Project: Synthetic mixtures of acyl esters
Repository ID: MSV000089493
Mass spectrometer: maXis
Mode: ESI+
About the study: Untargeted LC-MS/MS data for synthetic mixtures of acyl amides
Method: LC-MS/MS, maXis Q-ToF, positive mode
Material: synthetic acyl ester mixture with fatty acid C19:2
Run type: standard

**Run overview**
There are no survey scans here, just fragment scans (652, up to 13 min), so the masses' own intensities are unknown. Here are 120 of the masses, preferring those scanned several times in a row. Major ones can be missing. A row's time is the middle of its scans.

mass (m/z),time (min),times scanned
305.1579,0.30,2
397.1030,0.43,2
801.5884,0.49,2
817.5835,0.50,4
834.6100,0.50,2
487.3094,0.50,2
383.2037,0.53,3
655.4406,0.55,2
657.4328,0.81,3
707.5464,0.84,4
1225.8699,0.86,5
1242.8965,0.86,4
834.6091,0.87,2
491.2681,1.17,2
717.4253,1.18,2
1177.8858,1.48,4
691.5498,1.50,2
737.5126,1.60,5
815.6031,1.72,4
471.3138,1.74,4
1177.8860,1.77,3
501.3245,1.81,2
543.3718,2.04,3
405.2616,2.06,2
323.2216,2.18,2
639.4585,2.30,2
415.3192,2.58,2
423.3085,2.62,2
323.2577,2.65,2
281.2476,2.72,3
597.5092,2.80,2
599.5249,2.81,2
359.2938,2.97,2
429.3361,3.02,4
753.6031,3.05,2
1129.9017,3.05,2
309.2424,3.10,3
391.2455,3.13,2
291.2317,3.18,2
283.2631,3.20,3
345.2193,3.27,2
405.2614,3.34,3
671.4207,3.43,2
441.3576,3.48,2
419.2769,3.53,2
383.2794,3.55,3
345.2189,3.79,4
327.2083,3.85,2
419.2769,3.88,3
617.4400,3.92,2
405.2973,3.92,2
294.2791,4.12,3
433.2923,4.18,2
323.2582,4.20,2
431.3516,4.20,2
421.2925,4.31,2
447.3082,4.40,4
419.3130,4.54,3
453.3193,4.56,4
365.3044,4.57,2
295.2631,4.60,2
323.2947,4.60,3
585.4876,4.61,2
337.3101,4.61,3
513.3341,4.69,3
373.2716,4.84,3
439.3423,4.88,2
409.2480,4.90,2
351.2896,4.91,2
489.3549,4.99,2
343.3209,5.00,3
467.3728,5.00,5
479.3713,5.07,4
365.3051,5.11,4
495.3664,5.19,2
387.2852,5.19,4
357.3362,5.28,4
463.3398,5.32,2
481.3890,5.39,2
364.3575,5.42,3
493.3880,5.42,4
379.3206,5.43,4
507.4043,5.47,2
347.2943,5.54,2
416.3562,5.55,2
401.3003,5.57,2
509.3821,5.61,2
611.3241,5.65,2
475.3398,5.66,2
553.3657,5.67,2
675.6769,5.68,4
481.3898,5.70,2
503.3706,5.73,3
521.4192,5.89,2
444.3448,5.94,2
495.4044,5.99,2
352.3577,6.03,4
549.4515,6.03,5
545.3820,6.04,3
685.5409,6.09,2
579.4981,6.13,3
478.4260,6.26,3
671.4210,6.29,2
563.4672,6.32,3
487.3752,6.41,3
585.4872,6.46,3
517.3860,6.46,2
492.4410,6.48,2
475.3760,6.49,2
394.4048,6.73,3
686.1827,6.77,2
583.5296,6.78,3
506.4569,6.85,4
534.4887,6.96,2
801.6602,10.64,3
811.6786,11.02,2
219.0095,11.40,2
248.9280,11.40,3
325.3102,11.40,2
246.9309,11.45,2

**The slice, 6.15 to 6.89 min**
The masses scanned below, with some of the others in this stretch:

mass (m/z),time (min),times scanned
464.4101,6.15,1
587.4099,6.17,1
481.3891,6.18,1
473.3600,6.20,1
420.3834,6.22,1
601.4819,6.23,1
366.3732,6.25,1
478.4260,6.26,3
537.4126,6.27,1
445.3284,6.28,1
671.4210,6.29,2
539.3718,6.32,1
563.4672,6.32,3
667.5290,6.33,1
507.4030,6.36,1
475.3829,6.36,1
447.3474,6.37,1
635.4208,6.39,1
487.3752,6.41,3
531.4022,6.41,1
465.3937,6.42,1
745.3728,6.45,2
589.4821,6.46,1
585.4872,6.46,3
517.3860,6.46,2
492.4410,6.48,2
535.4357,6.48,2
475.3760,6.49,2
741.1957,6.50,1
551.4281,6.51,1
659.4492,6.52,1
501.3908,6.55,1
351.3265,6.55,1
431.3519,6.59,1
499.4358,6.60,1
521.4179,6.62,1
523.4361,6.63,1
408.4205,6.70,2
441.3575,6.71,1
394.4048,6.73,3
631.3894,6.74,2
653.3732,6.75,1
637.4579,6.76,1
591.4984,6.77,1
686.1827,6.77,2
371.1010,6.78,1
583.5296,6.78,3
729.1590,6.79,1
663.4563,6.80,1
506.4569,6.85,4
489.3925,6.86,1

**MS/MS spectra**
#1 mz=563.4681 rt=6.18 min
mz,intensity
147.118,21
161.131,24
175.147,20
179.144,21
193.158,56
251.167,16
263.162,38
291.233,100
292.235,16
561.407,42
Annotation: No annotation.

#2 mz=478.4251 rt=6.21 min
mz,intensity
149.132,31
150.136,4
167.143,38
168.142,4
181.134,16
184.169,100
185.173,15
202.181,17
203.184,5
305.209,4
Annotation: Likely formula C30H55NO3 ([M+H]+, ion C30H56NO3+).
Peak assignments: 167.143 C11H19O+; 184.169 C11H22NO+

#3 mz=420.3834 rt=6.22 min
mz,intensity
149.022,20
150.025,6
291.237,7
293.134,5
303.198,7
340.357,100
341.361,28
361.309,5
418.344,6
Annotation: The ion is C27H50NO2+.
Peak assignments: 340.357 C22H46NO+ (C5H4O lost); 361.309 C24H41O2+ (C3H9N lost)

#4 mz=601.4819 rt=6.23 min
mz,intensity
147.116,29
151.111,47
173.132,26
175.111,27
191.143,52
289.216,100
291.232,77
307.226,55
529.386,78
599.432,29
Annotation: Tentative composition C38H65O5+.
Peak assignments: 173.132 C13H17+; 175.111 C12H15O+; 191.143 C13H19O+; 289.216 C19H29O2+; 307.226 C19H31O3+; 529.386 C33H53O5+ (C5H12 lost)

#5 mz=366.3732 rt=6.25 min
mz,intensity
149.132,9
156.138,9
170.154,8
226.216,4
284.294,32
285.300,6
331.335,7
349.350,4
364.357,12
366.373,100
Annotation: A weak lead: FA 24:1 amide, C24H47NO, [M+H]+.
Peak assignments: 156.138 C9H18NO+; 170.154 C10H20NO+; 226.216 C14H28NO+; 284.294 C18H38NO+ (C6H10 lost); 331.335 C24H43+ (H2O + NH3 lost); 366.373 precursor

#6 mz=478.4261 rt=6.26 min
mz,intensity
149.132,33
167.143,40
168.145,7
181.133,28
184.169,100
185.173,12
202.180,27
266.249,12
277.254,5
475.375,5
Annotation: Likely formula C30H55NO3 ([M+H]+, ion C30H56NO3+).
Peak assignments: 167.143 C11H19O+; 184.169 C11H22NO+; 202.180 C11H24NO2+

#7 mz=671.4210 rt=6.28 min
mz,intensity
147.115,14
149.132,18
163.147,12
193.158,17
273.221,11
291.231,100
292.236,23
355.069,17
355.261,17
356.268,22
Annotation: Not annotated.

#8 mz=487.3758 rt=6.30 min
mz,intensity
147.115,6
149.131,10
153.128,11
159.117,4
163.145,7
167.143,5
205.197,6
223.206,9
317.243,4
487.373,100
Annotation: Tentative composition C29H52NaO4+. Another ion of the same compound would help confirm this.
Peak assignments: 159.117 C12H15+; 167.143 C11H19O+; 317.243 C19H34NaO2+; 487.373 precursor

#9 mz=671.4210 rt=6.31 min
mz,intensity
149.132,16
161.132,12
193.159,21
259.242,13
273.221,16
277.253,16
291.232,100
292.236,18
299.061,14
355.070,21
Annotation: No confident match or formula.

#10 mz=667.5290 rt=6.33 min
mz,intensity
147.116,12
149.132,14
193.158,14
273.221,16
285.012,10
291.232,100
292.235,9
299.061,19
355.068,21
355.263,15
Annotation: Tentative composition C43H71O5+.
Peak assignments: 193.158 C13H21O+; 273.221 C19H29O+; 355.263 C24H35O2+

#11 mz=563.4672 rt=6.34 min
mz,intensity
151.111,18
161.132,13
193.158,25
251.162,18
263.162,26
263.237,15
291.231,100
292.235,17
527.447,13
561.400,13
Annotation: Likely formula C35H62O5 ([M+H]+, ion C35H63O5+). Class: Fatty Acyls.
Peak assignments: 193.158 C13H21O+; 263.237 C18H31O+; 527.447 C35H59O3+ (2 H2O lost)

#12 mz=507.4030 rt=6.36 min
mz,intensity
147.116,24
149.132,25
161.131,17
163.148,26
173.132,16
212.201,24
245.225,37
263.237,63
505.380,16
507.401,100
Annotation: Tentative composition C29H56NaO5+. Another ion of the same compound would help confirm this.
Peak assignments: 173.132 C13H17+; 245.225 C18H29+; 263.237 C18H31O+; 507.401 precursor

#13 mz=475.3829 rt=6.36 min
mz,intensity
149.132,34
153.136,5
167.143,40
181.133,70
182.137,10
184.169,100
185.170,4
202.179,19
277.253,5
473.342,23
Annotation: Low-mass fragments fit 167.143 C11H19O+.

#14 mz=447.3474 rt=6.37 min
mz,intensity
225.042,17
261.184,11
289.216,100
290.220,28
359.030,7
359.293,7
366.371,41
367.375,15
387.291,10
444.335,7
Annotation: The ion is C28H47O4+.
Peak assignments: 261.184 C17H25O2+; 289.216 C19H29O2+; 359.293 C24H39O2+ (C4H8O2 lost)

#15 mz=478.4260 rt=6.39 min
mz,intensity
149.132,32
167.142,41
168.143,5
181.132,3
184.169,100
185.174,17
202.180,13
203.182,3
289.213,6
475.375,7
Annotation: Likely formula C30H55NO3 ([M+H]+, ion C30H56NO3+).
Peak assignments: 167.142 C11H19O+; 184.169 C11H22NO+; 202.180 C11H24NO2+

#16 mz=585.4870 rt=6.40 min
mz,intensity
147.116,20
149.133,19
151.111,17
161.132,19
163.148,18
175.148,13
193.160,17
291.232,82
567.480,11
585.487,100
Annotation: The ion is C38H65O4+. Class: Fatty Acyls.

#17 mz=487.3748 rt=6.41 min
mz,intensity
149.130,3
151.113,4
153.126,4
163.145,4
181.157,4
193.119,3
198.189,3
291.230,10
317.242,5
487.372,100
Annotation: A weak lead: FA 19:2 ester of 3-hydroxydecanoic acid, C29H52O4, [M+Na]+. Another ion of the same compound would help confirm this.
Peak assignments: 193.119 C10H18NaO2+; 487.372 precursor

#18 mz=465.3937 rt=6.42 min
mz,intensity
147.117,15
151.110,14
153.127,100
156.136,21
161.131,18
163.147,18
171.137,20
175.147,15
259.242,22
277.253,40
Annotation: Appears at about the same time as scan 17, and together they fit one molecule, C29H52O4, as [M+Na]+ there and [M+H]+ here. Probably FA 19:2 ester of 3-hydroxydecanoic acid, C29H52O4, as [M+H]+.

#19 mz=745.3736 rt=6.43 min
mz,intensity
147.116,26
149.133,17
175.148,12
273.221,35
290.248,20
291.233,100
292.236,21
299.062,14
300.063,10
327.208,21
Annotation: No annotation.

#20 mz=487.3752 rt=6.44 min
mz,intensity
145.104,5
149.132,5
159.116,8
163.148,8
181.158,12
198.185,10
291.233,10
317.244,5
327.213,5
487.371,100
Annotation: Comes out with scan 18, and the two masses fit one molecule, C29H52O4, as [M+H]+ there and [M+Na]+ here. Without that clue: Low-mass fragments fit 159.116 C12H15+.

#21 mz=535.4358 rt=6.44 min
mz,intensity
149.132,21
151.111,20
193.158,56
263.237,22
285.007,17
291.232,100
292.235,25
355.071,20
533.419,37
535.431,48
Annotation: Tentative composition C33H59O5+.
Peak assignments: 193.158 C13H21O+; 263.237 C18H31O+; 535.431 precursor

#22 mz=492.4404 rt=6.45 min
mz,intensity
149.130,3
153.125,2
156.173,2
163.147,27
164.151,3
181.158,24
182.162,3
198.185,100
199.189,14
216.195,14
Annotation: The ion is C31H58NO3+. Class: Fatty Acyls.
Peak assignments: 181.158 C12H21O+; 198.185 C12H24NO+; 216.195 C12H26NO2+

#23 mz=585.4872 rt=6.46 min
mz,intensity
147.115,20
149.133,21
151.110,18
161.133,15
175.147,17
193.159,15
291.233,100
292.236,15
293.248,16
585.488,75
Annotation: The ion is C38H65O4+. Class: Fatty Acyls.
Peak assignments: 193.159 C13H21O+; 293.248 C19H33O2+; 585.488 precursor

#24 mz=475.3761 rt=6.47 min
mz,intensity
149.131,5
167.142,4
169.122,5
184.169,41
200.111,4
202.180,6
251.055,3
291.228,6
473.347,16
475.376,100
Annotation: Tentative composition C28H52NaO4+. Another ion of the same compound would help confirm this.

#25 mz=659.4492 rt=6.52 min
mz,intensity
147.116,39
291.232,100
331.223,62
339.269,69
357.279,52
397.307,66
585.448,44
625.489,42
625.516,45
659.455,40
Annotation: Mass differences fit C2H2O3 to 585.448. Candidate ion formulas, none certain: C37H64NaO8+, score 0.15.

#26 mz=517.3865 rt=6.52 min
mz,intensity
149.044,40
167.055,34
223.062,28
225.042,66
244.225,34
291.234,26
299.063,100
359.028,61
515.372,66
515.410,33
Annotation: Low-mass fragments fit 149.044 C5H9O5+.

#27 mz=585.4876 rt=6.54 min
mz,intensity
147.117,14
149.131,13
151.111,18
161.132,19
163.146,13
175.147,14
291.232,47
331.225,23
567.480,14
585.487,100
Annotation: The ion is C38H65O4+. Class: Fatty Acyls.
Peak assignments: 331.225 C21H31O3+; 585.487 precursor

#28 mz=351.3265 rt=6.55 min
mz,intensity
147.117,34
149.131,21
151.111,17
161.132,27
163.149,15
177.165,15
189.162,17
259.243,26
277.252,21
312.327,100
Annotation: Not annotated.

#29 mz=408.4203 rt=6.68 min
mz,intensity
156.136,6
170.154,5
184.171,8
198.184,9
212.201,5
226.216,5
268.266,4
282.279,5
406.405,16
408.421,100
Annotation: Tentative composition C27H54NO+. A better scan would help confirm this.

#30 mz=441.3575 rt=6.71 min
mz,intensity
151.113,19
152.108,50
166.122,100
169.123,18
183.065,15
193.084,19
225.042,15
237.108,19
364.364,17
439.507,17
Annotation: Tentative composition C26H49O5+. A better scan would help confirm this. Some main peaks are unassigned, so the spectrum may be mixed.

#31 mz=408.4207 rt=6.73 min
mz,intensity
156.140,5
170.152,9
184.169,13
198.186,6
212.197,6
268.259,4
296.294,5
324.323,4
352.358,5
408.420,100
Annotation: Tentative composition C27H54NO+. A better scan would help confirm this.

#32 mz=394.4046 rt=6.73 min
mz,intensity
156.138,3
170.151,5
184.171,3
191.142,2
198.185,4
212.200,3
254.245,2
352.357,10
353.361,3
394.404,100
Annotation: Likely formula C26H51NO ([M+H]+, ion C26H52NO+).
Peak assignments: 156.138 C9H18NO+; 198.185 C12H24NO+; 212.200 C13H26NO+; 352.357 C23H46NO+ (C3H6 lost)

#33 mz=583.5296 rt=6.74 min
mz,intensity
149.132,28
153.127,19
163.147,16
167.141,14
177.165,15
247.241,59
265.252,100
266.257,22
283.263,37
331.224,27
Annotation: Tentatively 12-(12-hydroxyoctadecanoyloxy)octadecanoic acid, CCCCCCC(O)CCCCCCCCCCC(=O)OC(CCCCCC)CCCCCCCCCCC(=O)O or a related isomer (C36H70O5, [M+H]+). Class: Fatty Acyls.
Peak assignments: 247.241 C18H31+; 265.252 C18H33O+; 283.263 C18H35O2+
Candidates for C36H70O5 [M+H]+, with the chance of each: 12-(12-hydroxyoctadecanoyloxy)octadecanoic acid, CCCCCCC(O)CCCCCCCCCCC(=O)OC(CCCCCC)CCCCCCCCCCC(=O)O, p=0.23; 12-(7-hydroxyoctadecanoyloxy)octadecanoic acid, CCCCCCCCCCCC(O)CCCCCC(=O)OC(CCCCCC)CCCCCCCCCCC(=O)O, p=0.08; 2-(12-hydroxyoctadecanoyloxy)octadecanoic acid, CCCCCCCCCCCCCCCCC(OC(=O)CCCCCCCCCCC(O)CCCCCC)C(=O)O, p=0.08; 2-(18-hydroxyoctadecanoyloxy)octadecanoic acid, CCCCCCCCCCCCCCCCC(OC(=O)CCCCCCCCCCCCCCCCCO)C(=O)O, p=0.04; none of these, p=0.57

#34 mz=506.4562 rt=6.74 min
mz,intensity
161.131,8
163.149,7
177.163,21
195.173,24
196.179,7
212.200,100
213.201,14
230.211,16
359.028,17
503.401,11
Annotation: Probably Cer 32:3;O2, C32H59NO3, as [M+H]+. A better scan would help confirm this.
Peak assignments: 177.163 C13H21+; 212.200 C13H26NO+; 230.211 C13H28NO2+

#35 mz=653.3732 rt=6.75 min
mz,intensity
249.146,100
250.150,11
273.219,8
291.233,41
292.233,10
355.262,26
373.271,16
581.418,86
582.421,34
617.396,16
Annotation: Mass differences fit HCl to 617.396.

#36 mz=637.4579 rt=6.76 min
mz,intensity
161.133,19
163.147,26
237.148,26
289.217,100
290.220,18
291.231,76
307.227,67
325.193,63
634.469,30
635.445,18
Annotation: Not annotated.

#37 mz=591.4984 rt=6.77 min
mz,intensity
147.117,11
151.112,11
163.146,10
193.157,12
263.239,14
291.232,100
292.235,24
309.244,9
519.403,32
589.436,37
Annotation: The ion is C37H67O5+.
Peak assignments: 519.403 C32H55O5+ (C5H12 lost)

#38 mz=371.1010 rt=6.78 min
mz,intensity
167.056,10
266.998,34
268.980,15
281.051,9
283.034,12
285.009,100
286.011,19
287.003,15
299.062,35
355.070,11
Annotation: Likely siloxane background ion.

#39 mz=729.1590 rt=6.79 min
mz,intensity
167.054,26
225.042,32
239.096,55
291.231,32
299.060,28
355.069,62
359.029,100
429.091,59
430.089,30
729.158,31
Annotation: Likely siloxane background ion.

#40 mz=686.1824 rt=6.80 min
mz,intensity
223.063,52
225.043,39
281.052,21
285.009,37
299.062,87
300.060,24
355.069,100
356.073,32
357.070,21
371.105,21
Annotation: No annotation.

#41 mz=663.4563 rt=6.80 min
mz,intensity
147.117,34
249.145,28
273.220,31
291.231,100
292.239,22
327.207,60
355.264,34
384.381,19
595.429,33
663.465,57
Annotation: Unassigned.

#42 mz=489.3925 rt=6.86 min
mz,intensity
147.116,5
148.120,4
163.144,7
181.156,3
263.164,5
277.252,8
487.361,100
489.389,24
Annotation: The ion is C29H54NaO4+. Another ion of the same compound would help confirm this. Some main peaks are unassigned, so the spectrum may be mixed.

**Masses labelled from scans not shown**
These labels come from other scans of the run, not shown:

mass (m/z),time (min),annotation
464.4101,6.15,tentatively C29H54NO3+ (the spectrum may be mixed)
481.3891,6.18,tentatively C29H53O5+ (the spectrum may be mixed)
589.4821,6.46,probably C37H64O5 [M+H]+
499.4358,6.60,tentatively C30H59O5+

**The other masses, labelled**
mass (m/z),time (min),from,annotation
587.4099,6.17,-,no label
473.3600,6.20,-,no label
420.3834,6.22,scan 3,C27H50NO2+
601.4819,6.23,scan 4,tentatively C38H65O5+
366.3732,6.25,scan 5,"tentatively FA 24:1 amide, C24H47NO [M+H]+, usually a lab contaminant"
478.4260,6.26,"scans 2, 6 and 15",probably C30H55NO3 [M+H]+
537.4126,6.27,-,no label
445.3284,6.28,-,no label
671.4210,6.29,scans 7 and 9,no label
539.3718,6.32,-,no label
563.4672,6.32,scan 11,probably C35H62O5 [M+H]+
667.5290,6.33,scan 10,tentatively C43H71O5+
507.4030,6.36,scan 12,tentatively C29H56NaO5+
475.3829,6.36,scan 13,no label
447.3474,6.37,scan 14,C28H47O4+
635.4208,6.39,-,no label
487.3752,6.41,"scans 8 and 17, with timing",probably [M+Na]+ of the molecule that gives 465.3937 (likely FA 19:2 ester of 3-hydroxydecanoic acid)
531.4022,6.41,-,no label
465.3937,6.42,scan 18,"likely FA 19:2 ester of 3-hydroxydecanoic acid, C29H52O4 [M+H]+"
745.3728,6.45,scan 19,no label
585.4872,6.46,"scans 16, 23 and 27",C38H65O4+
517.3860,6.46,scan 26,no label
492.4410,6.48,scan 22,C31H58NO3+
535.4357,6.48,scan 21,tentatively C33H59O5+
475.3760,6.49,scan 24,tentatively C28H52NaO4+
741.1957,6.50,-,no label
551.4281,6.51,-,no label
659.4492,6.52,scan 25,no label
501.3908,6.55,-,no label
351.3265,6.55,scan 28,no label
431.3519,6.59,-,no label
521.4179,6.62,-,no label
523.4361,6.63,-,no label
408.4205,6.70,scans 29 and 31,tentatively C27H54NO+
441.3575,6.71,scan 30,tentatively C26H49O5+ (the spectrum may be mixed)
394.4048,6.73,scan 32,probably C26H51NO [M+H]+
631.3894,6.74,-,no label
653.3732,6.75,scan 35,no label
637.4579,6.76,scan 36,no label
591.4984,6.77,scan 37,C37H67O5+
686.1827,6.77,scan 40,no label
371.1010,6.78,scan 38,probably a siloxane background ion
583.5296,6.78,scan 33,"tentatively 12-(12-hydroxyoctadecanoyloxy)octadecanoic acid or an isomer, C36H70O5 [M+H]+, usually a lab contaminant"
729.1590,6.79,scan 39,probably a siloxane background ion
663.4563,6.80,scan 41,no label
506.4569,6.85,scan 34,"likely Cer 32:3;O2, C32H59NO3 [M+H]+"
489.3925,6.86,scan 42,probably C29H54NaO4+ (the spectrum may be mixed)

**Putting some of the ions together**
- At 6.42 min, 2 masses probably come from one molecule, likely FA 19:2 ester of 3-hydroxydecanoic acid (C29H52O4): 465.3937 [M+H]+ and 487.3752 [M+Na]+.